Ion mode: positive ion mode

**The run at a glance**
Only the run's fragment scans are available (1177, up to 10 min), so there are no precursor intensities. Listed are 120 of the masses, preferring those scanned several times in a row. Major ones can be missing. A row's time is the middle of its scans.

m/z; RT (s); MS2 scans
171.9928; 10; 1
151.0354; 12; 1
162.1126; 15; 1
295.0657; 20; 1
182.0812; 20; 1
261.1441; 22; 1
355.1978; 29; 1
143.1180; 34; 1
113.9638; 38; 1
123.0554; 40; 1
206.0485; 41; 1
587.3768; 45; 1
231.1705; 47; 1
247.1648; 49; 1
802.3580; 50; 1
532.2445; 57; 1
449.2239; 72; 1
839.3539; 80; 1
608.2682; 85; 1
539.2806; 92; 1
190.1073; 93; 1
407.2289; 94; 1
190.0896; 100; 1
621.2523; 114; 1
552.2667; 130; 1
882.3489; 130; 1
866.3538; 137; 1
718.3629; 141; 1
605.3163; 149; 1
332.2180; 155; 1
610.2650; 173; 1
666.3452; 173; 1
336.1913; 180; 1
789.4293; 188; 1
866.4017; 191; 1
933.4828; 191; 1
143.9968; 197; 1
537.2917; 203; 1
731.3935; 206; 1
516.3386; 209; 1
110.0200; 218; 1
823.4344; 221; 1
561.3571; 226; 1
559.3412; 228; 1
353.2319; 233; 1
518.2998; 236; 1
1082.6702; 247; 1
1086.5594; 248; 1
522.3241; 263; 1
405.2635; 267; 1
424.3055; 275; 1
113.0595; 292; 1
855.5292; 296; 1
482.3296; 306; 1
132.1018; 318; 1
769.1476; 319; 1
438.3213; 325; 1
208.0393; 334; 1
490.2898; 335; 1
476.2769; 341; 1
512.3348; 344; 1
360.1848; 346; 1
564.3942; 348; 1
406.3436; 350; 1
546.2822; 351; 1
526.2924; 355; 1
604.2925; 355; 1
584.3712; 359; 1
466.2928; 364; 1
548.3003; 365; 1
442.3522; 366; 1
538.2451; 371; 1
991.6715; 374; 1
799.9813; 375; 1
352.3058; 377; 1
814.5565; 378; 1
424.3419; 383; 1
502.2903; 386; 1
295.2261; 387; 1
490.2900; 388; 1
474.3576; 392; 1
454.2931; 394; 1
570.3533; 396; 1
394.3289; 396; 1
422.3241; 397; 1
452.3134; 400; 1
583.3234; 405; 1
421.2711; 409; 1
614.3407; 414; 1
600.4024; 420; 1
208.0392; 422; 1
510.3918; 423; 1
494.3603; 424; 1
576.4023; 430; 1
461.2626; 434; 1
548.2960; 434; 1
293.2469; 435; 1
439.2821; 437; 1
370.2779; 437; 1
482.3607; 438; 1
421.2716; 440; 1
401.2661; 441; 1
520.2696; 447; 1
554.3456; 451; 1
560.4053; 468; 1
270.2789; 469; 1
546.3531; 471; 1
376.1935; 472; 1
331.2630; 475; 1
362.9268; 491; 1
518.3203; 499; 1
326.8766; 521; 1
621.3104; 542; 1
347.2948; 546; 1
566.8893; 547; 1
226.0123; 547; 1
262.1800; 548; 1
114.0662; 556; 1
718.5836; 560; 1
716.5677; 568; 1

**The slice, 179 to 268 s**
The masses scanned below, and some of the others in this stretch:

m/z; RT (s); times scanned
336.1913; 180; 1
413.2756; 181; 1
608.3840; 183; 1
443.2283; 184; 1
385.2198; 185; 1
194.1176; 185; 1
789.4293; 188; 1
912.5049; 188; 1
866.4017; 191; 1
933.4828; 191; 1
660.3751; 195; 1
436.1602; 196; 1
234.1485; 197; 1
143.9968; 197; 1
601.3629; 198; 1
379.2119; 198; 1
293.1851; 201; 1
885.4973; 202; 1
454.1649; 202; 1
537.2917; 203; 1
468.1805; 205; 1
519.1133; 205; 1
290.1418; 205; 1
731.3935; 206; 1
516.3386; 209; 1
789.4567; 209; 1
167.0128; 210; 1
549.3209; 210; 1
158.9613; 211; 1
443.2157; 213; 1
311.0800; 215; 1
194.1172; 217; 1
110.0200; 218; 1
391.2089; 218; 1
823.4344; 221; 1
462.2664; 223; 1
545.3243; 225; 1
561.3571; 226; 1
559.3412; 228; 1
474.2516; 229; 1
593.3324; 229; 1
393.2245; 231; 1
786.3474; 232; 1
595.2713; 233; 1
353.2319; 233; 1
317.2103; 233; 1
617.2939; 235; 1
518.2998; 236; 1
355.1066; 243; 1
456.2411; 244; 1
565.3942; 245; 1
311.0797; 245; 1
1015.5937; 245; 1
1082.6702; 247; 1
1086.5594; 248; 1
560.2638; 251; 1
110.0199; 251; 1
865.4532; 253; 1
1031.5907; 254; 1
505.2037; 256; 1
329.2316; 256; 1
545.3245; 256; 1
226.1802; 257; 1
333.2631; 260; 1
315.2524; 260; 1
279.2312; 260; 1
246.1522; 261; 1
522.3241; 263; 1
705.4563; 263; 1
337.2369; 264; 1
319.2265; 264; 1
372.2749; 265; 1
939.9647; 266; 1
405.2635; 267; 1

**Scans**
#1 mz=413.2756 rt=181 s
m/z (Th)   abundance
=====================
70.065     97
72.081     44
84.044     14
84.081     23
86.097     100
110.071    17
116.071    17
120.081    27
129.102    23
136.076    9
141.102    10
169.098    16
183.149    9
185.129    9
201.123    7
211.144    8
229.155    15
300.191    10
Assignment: Ion C20H37N4O5+, likely [M+H]+ of C20H36N4O5; structure open. Confidence 0.96.
Fragment ions: 70.065 C4H8N+ | 72.081 C4H10N+ | 84.044 C4H6NO+ | 84.081 C5H10N+ | 86.097 C5H12N+ | 110.071 C5H8N3+ | 116.071 C5H10NO2+ | 120.081 C8H10N+ | 129.102 C6H13N2O+ | 136.076 C8H10NO+ | 141.102 C7H13N2O+ | 169.098 C8H13N2O2+ | 183.149 C10H19N2O+ | 185.129 C9H17N2O2+ | 201.123 C9H17N2O3+ | 211.144 C11H19N2O2+ | 229.155 C11H21N2O3+ | 300.191 C14H26N3O4+

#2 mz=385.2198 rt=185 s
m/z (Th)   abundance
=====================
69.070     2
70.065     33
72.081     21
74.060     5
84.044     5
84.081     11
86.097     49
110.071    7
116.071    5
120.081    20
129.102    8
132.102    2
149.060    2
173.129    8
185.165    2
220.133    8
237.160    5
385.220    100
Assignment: By mass alone: 173.129 C8H17N2O2+, 129.102 C6H13N2O+, 120.081 C8H10N+, 116.071 C5H10NO2+, 110.071 C5H8N3+, 86.097 C5H12N+, 84.081 C5H10N+, 84.044 C4H6NO+, 74.060 C3H8NO+, 72.081 C4H10N+, 70.065 C4H8N+. Commonly read as 120.081 (phenylalanine immonium), 86.097 (leucine or isoleucine immonium), 84.081 (lysine or pipecolate immonium), though other structures fit. Candidate ion formulas, none certain: C16H29N6O5+ 0.16.

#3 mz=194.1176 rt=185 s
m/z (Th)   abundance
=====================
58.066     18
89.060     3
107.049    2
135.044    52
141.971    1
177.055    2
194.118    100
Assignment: [M]+ of C11H16NO2; best candidate, uncertain: (4-carboxyphenyl)methyl-trimethylazanium, C[N+](C)(C)Cc1ccc(C(=O)O)cc1. Confidence 0.57.
Fragment ions: 58.066 C3H8N+ | 107.049 C7H7O+ (loss of C4H9NO) | 135.044 C8H7O2+ (loss of C3H9N) | 194.118 C11H16NO2+ (precursor)
Candidates for C11H16NO2 [M]+, with the chance of each: (4-carboxyphenyl)methyl-trimethylazanium, C[N+](C)(C)Cc1ccc(C(=O)O)cc1 (0.57) | (3-carboxyphenyl)methyl-trimethylazanium, C[N+](C)(C)Cc1cccc(C(=O)O)c1 (0.06) | none of these (0.37)

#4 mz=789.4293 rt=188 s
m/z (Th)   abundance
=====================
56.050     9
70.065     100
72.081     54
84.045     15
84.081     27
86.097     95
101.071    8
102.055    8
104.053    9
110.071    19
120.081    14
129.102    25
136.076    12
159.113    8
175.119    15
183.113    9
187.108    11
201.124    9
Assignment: Best ion formula, uncertain: C33H61N10O10S+. A better scan would help confirm this. Confidence 0.69.
Fragment ions: 56.050 C3H6N+ | 70.065 C4H8N+ | 72.081 C4H10N+ | 84.045 C4H6NO+ | 84.081 C5H10N+ | 86.097 C5H12N+ | 101.071 C4H9N2O+ | 102.055 C4H8NO2+ | 104.053 C4H10NS+ | 110.071 C5H8N3+ | 120.081 C8H10N+ | 129.102 C6H13N2O+ | 136.076 C8H10NO+ | 159.113 C7H15N2O2+ | 175.119 C6H15N4O2+ | 187.108 C8H15N2O3+ | 201.124 C9H17N2O3+

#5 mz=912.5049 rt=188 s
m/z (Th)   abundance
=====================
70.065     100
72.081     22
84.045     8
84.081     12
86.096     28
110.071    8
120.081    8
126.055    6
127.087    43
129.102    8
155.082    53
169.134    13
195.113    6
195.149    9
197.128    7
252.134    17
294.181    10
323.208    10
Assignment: By mass alone: 169.134 C9H17N2O+, 155.082 C7H11N2O2+, 129.102 C6H13N2O+, 127.087 C6H11N2O+, 126.055 C6H8NO2+, 120.081 C8H10N+, 110.071 C5H8N3+, 86.096 C5H12N+, 84.081 C5H10N+, 84.045 C4H6NO+, 72.081 C4H10N+, 70.065 C4H8N+. Commonly read as 86.096 (leucine or isoleucine immonium), 70.065 (proline immonium), though other structures fit.

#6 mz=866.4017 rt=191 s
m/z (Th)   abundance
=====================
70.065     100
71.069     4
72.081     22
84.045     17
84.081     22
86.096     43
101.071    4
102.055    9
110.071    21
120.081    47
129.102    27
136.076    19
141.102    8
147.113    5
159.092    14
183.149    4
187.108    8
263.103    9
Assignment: By mass alone: 159.092 C10H11N2+, 141.102 C7H13N2O+, 129.102 C6H13N2O+, 120.081 C8H10N+, 110.071 C5H8N3+, 102.055 C4H8NO2+, 86.096 C5H12N+, 84.081 C5H10N+, 84.045 C4H6NO+, 72.081 C4H10N+, 70.065 C4H8N+. Commonly read as 120.081 (phenylalanine immonium), 110.071 (histidine immonium), 86.096 (leucine or isoleucine immonium), though other structures fit.

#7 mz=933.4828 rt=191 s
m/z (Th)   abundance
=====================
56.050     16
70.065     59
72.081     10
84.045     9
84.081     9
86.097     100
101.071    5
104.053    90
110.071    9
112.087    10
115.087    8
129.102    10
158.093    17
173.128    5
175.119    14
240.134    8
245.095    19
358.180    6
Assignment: By mass alone: 158.093 C6H12N3O2+, 129.102 C6H13N2O+, 115.087 C5H11N2O+, 110.071 C5H8N3+, 101.071 C4H9N2O+, 86.097 C5H12N+, 84.081 C5H10N+, 84.045 C4H6NO+, 72.081 C4H10N+, 70.065 C4H8N+, 56.050 C3H6N+. Commonly read as 86.097 (leucine or isoleucine immonium), 70.065 (proline immonium), though other structures fit.

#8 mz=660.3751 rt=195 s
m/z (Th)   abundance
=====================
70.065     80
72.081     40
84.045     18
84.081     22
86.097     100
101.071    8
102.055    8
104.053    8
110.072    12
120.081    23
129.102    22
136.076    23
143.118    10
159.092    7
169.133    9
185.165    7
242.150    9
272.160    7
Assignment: The ion is C32H50N7O8+. Confidence 0.91.
Fragment ions: 70.065 C4H8N+ | 72.081 C4H10N+ | 84.045 C4H6NO+ | 84.081 C5H10N+ | 86.097 C5H12N+ | 101.071 C4H9N2O+ | 102.055 C4H8NO2+ | 110.072 C5H8N3+ | 120.081 C8H10N+ | 129.102 C6H13N2O+ | 136.076 C8H10NO+ | 143.118 C7H15N2O+ | 159.092 C10H11N2+ | 169.133 C9H17N2O+ | 185.165 C10H21N2O+ | 242.150 C11H20N3O3+ | 272.160 C12H22N3O4+

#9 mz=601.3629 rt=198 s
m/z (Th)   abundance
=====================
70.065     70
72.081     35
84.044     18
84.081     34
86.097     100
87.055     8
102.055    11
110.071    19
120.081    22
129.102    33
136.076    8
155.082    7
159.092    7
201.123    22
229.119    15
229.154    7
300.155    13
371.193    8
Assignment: By mass alone: 159.092 C10H11N2+, 155.082 C7H11N2O2+, 136.076 C8H10NO+, 129.102 C6H13N2O+, 120.081 C8H10N+, 110.071 C5H8N3+, 102.055 C4H8NO2+, 87.055 C3H7N2O+, 86.097 C5H12N+, 84.081 C5H10N+, 84.044 C4H6NO+, 72.081 C4H10N+, 70.065 C4H8N+. Commonly read as 120.081 (phenylalanine immonium), 110.071 (histidine immonium), 86.097 (leucine or isoleucine immonium), though other structures fit.

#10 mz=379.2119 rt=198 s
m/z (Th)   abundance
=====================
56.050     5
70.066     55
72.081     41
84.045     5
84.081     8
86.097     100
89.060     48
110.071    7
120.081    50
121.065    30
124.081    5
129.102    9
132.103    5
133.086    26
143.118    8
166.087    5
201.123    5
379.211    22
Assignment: By mass alone: 166.087 C9H12NO2+, 133.086 C6H13O3+, 121.065 C8H9O+, 120.081 C8H10N+, 110.071 C5H8N3+, 89.060 C4H9O2+, 86.097 C5H12N+, 84.081 C5H10N+, 84.045 C4H6NO+, 72.081 C4H10N+, 70.066 C4H8N+, 56.050 C3H6N+. Commonly read as 133.086 (polyethylene glycol unit), 120.081 (phenylalanine immonium), 89.060 (polyethylene glycol unit), though other structures fit.

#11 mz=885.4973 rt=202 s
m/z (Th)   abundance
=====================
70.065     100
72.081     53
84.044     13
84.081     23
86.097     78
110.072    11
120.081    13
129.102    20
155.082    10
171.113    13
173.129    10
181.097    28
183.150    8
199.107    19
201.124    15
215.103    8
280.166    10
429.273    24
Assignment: By mass alone: 173.129 C8H17N2O2+, 171.113 C8H15N2O2+, 155.082 C7H11N2O2+, 129.102 C6H13N2O+, 120.081 C8H10N+, 110.072 C5H8N3+, 86.097 C5H12N+, 84.081 C5H10N+, 84.044 C4H6NO+, 72.081 C4H10N+, 70.065 C4H8N+. Commonly read as 86.097 (leucine or isoleucine immonium), 84.081 (lysine or pipecolate immonium), 70.065 (proline immonium), though other structures fit.

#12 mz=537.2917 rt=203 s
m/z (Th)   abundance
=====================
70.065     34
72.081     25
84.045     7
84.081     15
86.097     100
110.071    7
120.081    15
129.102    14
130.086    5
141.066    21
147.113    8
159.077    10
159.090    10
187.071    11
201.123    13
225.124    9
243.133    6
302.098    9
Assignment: By mass alone: 159.077 C6H11N2O3+, 147.113 C6H15N2O2+, 141.066 C6H9N2O2+, 130.086 C6H12NO2+, 129.102 C6H13N2O+, 120.081 C8H10N+, 110.071 C5H8N3+, 86.097 C5H12N+, 84.081 C5H10N+, 84.045 C4H6NO+, 72.081 C4H10N+, 70.065 C4H8N+. Commonly read as 120.081 (phenylalanine immonium), 86.097 (leucine or isoleucine immonium), 70.065 (proline immonium), though other structures fit. Candidate ion formulas, none certain: C26H41N4O8+ 0.21.

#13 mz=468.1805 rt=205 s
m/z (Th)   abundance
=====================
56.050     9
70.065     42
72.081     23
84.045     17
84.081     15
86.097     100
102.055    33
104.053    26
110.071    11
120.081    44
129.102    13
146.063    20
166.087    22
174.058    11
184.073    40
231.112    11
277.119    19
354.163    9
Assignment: By mass alone: 166.087 C9H12NO2+, 129.102 C6H13N2O+, 120.081 C8H10N+, 110.071 C5H8N3+, 102.055 C4H8NO2+, 86.097 C5H12N+, 84.081 C5H10N+, 84.045 C4H6NO+, 72.081 C4H10N+, 70.065 C4H8N+, 56.050 C3H6N+. Commonly read as 120.081 (phenylalanine immonium), 84.045 (glutamate or glutamine fragment), 70.065 (proline immonium), though other structures fit. Candidate ion formulas, none certain: C21H30N3O7S+ 0.17.

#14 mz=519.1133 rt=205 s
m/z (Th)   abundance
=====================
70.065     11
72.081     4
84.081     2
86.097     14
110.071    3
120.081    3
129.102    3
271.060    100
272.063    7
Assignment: By mass alone: 86.097 C5H12N+, 70.065 C4H8N+.

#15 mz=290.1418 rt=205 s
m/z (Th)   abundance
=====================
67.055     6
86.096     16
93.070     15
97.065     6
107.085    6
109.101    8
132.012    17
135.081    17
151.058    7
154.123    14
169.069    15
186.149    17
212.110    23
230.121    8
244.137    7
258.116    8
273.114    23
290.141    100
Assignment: Ion C13H24NO4S+, likely [M+H]+ of C13H23NO4S; structure open. Confidence 0.92.
Fragment ions: 67.055 C5H7+ | 86.096 C5H12N+ | 93.070 C7H9+ | 97.065 C6H9O+ | 107.085 C8H11+ | 109.101 C8H13+ | 132.012 C4H6NO2S+ | 135.081 C9H11O+ | 151.058 C9H11S+ | 154.123 C9H16NO+ | 169.069 C9H13OS+ | 186.149 C10H20NO2+ | 212.110 C11H18NOS+ (loss of C2H6O3) | 230.121 C11H20NO2S+ (loss of C2H4O2) | 244.137 C12H22NO2S+ (loss of CH2O2) | 258.116 C12H20NO3S+ (loss of CH4O) | 273.114 C13H21O4S+ (loss of NH3) | 290.141 C13H24NO4S+ (precursor)
Candidates for C13H23NO4S [M+H]+, with the chance of each: COC(=O)CCCCCCCC1NC(C(=O)O)CS1 (in silico) (0.19) | none of these (0.81)

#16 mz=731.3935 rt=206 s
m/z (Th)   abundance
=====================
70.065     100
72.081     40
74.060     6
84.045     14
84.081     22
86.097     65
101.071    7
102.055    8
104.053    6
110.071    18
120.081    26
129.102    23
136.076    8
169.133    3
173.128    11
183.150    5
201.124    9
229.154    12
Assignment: By mass alone: 136.076 C8H10NO+, 129.102 C6H13N2O+, 120.081 C8H10N+, 110.071 C5H8N3+, 102.055 C4H8NO2+, 101.071 C4H9N2O+, 86.097 C5H12N+, 84.081 C5H10N+, 84.045 C4H6NO+, 74.060 C3H8NO+, 72.081 C4H10N+, 70.065 C4H8N+. Commonly read as 120.081 (phenylalanine immonium), 110.071 (histidine immonium), 86.097 (leucine or isoleucine immonium), though other structures fit.

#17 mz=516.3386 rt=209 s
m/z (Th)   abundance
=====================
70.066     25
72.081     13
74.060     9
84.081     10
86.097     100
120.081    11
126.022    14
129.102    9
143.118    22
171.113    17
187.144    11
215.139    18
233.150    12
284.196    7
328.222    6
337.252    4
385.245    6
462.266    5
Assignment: Ion C24H46N5O7+, likely [M+H]+ of C24H45N5O7; structure open. Confidence 0.96.
Fragment ions: 70.066 C4H8N+ | 72.081 C4H10N+ | 74.060 C3H8NO+ | 84.081 C5H10N+ | 86.097 C5H12N+ | 120.081 C8H10N+ | 129.102 C6H13N2O+ | 143.118 C7H15N2O+ | 171.113 C8H15N2O2+ | 187.144 C9H19N2O2+ | 215.139 C10H19N2O3+ | 233.150 C10H21N2O4+ | 284.196 C14H26N3O3+ | 328.222 C16H30N3O4+ | 385.245 C18H33N4O5+

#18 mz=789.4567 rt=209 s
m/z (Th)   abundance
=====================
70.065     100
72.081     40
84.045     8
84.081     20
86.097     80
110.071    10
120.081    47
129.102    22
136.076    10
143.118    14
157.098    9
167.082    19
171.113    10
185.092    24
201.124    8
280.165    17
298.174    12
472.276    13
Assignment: By mass alone: 171.113 C8H15N2O2+, 167.082 C8H11N2O2+, 157.098 C7H13N2O2+, 143.118 C7H15N2O+, 136.076 C8H10NO+, 129.102 C6H13N2O+, 120.081 C8H10N+, 110.071 C5H8N3+, 86.097 C5H12N+, 84.081 C5H10N+, 84.045 C4H6NO+, 72.081 C4H10N+, 70.065 C4H8N+. Commonly read as 120.081 (phenylalanine immonium), 86.097 (leucine or isoleucine immonium), 84.081 (lysine or pipecolate immonium), though other structures fit.

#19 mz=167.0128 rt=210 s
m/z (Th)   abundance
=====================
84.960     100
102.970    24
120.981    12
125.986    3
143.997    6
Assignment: Reads as inorganic or metal-containing ion. Confidence 0.80.

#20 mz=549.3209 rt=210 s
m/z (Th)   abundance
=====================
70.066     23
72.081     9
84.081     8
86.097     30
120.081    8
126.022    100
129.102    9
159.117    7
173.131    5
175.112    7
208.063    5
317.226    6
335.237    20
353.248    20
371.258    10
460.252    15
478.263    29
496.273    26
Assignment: Best ion formula, uncertain: C26H49N2O8S+. Another ion of the same compound would help confirm this. Confidence 0.71.
Fragment ions: 70.066 C4H8N+ | 72.081 C4H10N+ | 84.081 C5H10N+ | 86.097 C5H12N+ | 120.081 C8H10N+ | 126.022 C2H8NO3S+ | 129.102 C6H13N2O+ | 159.117 C12H15+ | 175.112 C12H15O+ | 317.226 C16H33N2O2S+ | 371.258 C24H35O3+ | 460.252 C26H38NO4S+ | 478.263 C26H40NO5S+ | 496.273 C26H42NO6S+ (loss of 2 H2O + NH3)

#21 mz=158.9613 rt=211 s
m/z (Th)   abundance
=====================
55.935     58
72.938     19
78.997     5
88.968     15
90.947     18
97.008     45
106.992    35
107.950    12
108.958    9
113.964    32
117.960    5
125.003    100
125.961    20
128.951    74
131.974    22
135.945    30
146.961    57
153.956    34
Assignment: Reads as salt cluster ion. Confidence 0.80.

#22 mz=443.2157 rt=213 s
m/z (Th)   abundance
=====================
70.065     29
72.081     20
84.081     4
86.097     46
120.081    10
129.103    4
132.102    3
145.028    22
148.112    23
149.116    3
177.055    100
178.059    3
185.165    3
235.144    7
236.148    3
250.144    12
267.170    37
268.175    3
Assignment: The ion is C24H31N2O6+. Confidence 0.98.
Fragment ions: 70.065 C4H8N+ | 72.081 C4H10N+ | 86.097 C5H12N+ | 120.081 C8H10N+ | 145.028 C9H5O2+ | 148.112 C10H14N+ | 177.055 C10H9O3+ | 235.144 C13H19N2O2+ | 250.144 C14H20NO3+ | 267.170 C14H23N2O3+

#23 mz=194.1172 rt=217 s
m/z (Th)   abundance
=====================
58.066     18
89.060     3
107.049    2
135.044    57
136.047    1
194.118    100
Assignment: [M]+ of C11H16NO2; best candidate, uncertain: (4-carboxyphenyl)methyl-trimethylazanium, C[N+](C)(C)Cc1ccc(C(=O)O)cc1. Confidence 0.58.
Fragment ions: 58.066 C3H8N+ | 135.044 C8H7O2+ (loss of C3H9N) | 194.118 C11H16NO2+ (precursor)
Candidates for C11H16NO2 [M]+, with the chance of each: (4-carboxyphenyl)methyl-trimethylazanium, C[N+](C)(C)Cc1ccc(C(=O)O)cc1 (0.58) | (3-carboxyphenyl)methyl-trimethylazanium, C[N+](C)(C)Cc1cccc(C(=O)O)c1 (0.06) | none of these (0.36)

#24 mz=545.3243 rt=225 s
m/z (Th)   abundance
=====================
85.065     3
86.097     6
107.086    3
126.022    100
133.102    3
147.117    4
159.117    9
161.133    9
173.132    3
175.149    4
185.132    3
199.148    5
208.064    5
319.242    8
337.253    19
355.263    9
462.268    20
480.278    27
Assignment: Level 3: related to the [M+NH4]+ ion of taurohyocholic acid, CC(CCC(=O)NCCS(=O)(=O)O)C1CCC2C3C(O)C(O)C4CC(O)CCC4(C)C3CCC12C, with +C (+12.0000 Da). (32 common, 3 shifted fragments) Formula C27H45NO7S, [M+NH4]+. Treat the relationship as a lead only.
Fragment ions: 85.065 C5H9O+ | 107.086 C8H11+ | 126.022 C2H8NO3S+ | 133.102 C10H13+ | 147.117 C11H15+ | 159.117 C12H15+ | 161.133 C12H17+ | 173.132 C13H17+ | 175.149 C13H19+ | 185.132 C14H17+ | 199.148 C15H19+ | 208.064 C7H14NO4S+ | 355.263 C24H35O2+

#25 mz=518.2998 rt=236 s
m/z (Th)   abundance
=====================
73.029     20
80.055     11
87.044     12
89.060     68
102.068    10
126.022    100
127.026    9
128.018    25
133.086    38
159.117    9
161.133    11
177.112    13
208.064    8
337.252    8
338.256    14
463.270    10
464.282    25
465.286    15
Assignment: By mass alone: 161.133 C12H17+, 159.117 C12H15+, 133.086 C6H13O3+, 89.060 C4H9O2+, 87.044 C4H7O2+, 73.029 C3H5O2+. Commonly read as 133.086 (polyethylene glycol unit), 89.060 (polyethylene glycol unit), though other structures fit.

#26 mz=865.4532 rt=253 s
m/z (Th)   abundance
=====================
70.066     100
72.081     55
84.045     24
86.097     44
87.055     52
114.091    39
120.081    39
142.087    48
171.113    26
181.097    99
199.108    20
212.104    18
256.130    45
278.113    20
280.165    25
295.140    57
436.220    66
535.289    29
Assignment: By mass alone: 171.113 C8H15N2O2+, 142.087 C7H12NO2+, 120.081 C8H10N+, 114.091 C6H12NO+, 87.055 C3H7N2O+, 86.097 C5H12N+, 84.045 C4H6NO+, 72.081 C4H10N+, 70.066 C4H8N+. Commonly read as 120.081 (phenylalanine immonium), 86.097 (leucine or isoleucine immonium), 84.045 (glutamate or glutamine fragment), though other structures fit.

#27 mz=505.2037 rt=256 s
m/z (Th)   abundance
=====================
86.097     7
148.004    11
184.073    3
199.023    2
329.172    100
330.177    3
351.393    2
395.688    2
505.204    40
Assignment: Ion C24H34NaO10+, likely [M+Na]+ of C24H34O10; structure open. Confidence 0.95.
Fragment ions: 329.172 C18H26NaO4+ | 505.204 C24H34NaO10+ (precursor)

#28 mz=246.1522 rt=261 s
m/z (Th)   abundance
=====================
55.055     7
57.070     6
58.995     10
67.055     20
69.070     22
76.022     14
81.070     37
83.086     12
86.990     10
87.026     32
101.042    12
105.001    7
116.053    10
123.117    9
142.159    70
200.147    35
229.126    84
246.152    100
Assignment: [M+H]+ of C12H23NO2S, probably 2-octyl-1,3-thiazolidine-4-carboxylic acid, CCCCCCCCC1NC(C(=O)O)CS1. Confidence 0.70.
Fragment ions: 55.055 C4H7+ | 57.070 C4H9+ | 58.995 C2H3S+ | 67.055 C5H7+ | 69.070 C5H9+ | 76.022 C2H6NS+ | 81.070 C6H9+ | 83.086 C6H11+ | 86.990 C3H3OS+ | 87.026 C4H7S+ | 101.042 C5H9S+ | 105.001 C3H5O2S+ | 116.053 C5H10NS+ | 123.117 C9H15+ | 142.159 C9H20N+ | 200.147 C11H22NS+ (loss of CH2O2) | 229.126 C12H21O2S+ (loss of NH3) | 246.152 C12H24NO2S+ (precursor)
Candidates for C12H23NO2S [M+H]+, with the chance of each: 2-octyl-1,3-thiazolidine-4-carboxylic acid, CCCCCCCCC1NC(C(=O)O)CS1 (0.70) | none of these (0.30)

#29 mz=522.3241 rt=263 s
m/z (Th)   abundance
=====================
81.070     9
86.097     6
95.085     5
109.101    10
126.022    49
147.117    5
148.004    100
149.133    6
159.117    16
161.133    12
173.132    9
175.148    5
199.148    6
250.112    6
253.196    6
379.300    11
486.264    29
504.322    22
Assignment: The ion is C29H48NO5S+. Confidence 0.92. Likely class: Steroids and steroid derivatives. A better scan would help confirm this.
Fragment ions: 81.070 C6H9+ | 86.097 C5H12N+ | 95.085 C7H11+ | 109.101 C8H13+ | 126.022 C2H8NO3S+ | 147.117 C11H15+ | 149.133 C11H17+ | 159.117 C12H15+ | 161.133 C12H17+ | 173.132 C13H17+ | 175.148 C13H19+ | 199.148 C15H19+ | 250.112 C10H20NO4S+ | 253.196 C19H25+ | 379.300 C27H39O+

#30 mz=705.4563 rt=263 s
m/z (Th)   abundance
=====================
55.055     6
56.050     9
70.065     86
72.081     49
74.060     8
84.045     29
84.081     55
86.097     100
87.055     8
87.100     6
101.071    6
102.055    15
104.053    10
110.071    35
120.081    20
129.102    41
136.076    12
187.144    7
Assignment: By mass alone: 136.076 C8H10NO+, 129.102 C6H13N2O+, 120.081 C8H10N+, 110.071 C5H8N3+, 102.055 C4H8NO2+, 101.071 C4H9N2O+, 87.055 C3H7N2O+, 86.097 C5H12N+, 84.081 C5H10N+, 84.045 C4H6NO+, 74.060 C3H8NO+, 72.081 C4H10N+, 70.065 C4H8N+, 56.050 C3H6N+, 55.055 C4H7+. Commonly read as 120.081 (phenylalanine immonium), 110.071 (histidine immonium), 86.097 (leucine or isoleucine immonium), though other structures fit. Candidate ion formulas, none certain: C32H69N2O12S+ 0.08.

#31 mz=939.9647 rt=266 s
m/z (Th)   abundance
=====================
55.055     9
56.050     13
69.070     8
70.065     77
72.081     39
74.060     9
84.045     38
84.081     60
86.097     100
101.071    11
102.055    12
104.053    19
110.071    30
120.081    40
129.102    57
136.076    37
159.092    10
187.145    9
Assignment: By mass alone: 159.092 C10H11N2+, 136.076 C8H10NO+, 129.102 C6H13N2O+, 120.081 C8H10N+, 110.071 C5H8N3+, 102.055 C4H8NO2+, 101.071 C4H9N2O+, 86.097 C5H12N+, 84.081 C5H10N+, 84.045 C4H6NO+, 74.060 C3H8NO+, 72.081 C4H10N+, 70.065 C4H8N+, 69.070 C5H9+, 56.050 C3H6N+, 55.055 C4H7+. Commonly read as 136.076 (tyrosine immonium), 120.081 (phenylalanine immonium), 110.071 (histidine immonium), though other structures fit.

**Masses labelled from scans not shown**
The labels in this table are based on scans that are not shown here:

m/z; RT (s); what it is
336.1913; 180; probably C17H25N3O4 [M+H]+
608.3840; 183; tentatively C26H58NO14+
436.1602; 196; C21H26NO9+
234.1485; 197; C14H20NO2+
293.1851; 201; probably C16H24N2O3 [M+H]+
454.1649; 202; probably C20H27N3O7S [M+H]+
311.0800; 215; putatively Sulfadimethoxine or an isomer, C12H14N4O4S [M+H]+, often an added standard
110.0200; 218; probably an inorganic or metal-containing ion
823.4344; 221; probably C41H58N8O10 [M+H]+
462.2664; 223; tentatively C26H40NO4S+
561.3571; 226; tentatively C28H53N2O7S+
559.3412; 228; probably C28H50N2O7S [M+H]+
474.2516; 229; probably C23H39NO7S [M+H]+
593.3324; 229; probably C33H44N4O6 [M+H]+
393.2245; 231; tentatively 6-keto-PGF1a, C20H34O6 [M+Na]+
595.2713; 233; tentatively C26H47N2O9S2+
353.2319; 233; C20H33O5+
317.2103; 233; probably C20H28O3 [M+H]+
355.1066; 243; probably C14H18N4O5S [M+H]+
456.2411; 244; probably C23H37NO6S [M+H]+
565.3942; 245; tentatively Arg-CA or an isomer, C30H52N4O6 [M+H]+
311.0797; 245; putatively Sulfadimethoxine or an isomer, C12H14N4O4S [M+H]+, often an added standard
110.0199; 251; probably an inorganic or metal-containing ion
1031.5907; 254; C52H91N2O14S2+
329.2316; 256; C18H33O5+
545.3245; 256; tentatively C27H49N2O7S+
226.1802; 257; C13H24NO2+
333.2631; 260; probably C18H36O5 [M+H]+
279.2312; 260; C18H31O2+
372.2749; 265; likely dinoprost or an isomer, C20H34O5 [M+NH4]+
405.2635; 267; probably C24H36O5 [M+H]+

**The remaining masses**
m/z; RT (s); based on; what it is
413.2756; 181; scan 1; probably C20H36N4O5 [M+H]+
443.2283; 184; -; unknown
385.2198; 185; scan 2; unknown
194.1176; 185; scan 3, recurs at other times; tentatively (4-carboxyphenyl)methyl-trimethylazanium, C11H16NO2 [M]+, usually a lab contaminant (perhaps background, or a peak's tail)
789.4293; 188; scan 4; tentatively C33H61N10O10S+
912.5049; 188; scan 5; unknown
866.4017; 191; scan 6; unknown
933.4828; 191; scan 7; unknown
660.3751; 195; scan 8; C32H50N7O8+
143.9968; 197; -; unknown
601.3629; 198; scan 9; unknown
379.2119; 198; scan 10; unknown
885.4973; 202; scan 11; unknown
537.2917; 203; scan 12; unknown
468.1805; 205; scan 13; unknown
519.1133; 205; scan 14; unknown
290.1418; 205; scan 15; probably C13H23NO4S [M+H]+
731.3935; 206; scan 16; unknown
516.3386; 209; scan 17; probably C24H45N5O7 [M+H]+
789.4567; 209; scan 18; unknown
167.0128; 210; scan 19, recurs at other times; probably an inorganic or metal-containing ion (perhaps background, or a peak's tail)
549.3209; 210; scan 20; tentatively C26H49N2O8S+
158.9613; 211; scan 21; probably a salt cluster ion
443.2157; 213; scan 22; C24H31N2O6+
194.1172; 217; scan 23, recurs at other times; tentatively (4-carboxyphenyl)methyl-trimethylazanium, C11H16NO2 [M]+, usually a lab contaminant (perhaps background, or a peak's tail)
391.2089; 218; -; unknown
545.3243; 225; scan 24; probably C27H45NO7S [M+NH4]+
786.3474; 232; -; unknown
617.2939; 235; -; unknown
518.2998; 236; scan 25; unknown
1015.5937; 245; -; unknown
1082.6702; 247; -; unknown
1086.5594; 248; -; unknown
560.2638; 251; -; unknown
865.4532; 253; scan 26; unknown
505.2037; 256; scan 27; probably C24H34O10 [M+Na]+
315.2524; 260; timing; probably [M+H-H2O]+ of the molecule that gives 333.2631 (C18H36O5)
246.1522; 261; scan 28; likely 2-octyl-1,3-thiazolidine-4-carboxylic acid, C12H23NO2S [M+H]+
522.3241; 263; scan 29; probably C29H48NO5S+
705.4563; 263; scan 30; unknown
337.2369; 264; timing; probably [M+H-H2O]+ of the molecule that gives 372.2749 (likely dinoprost or an isomer)
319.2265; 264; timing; probably [M+H-2H2O]+ of the molecule that gives 372.2749 (likely dinoprost or an isomer)
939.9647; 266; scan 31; unknown

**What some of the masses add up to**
- At 260 s, 2 masses probably come from one molecule, C18H36O5: 333.2631 [M+H]+ and 315.2524 [M+H-H2O]+.
- At 265 s, 3 masses probably come from one molecule, likely dinoprost or an isomer (C20H34O5): 372.2749 [M+NH4]+, 337.2369 [M+H-H2O]+ and 319.2265 [M+H-2H2O]+.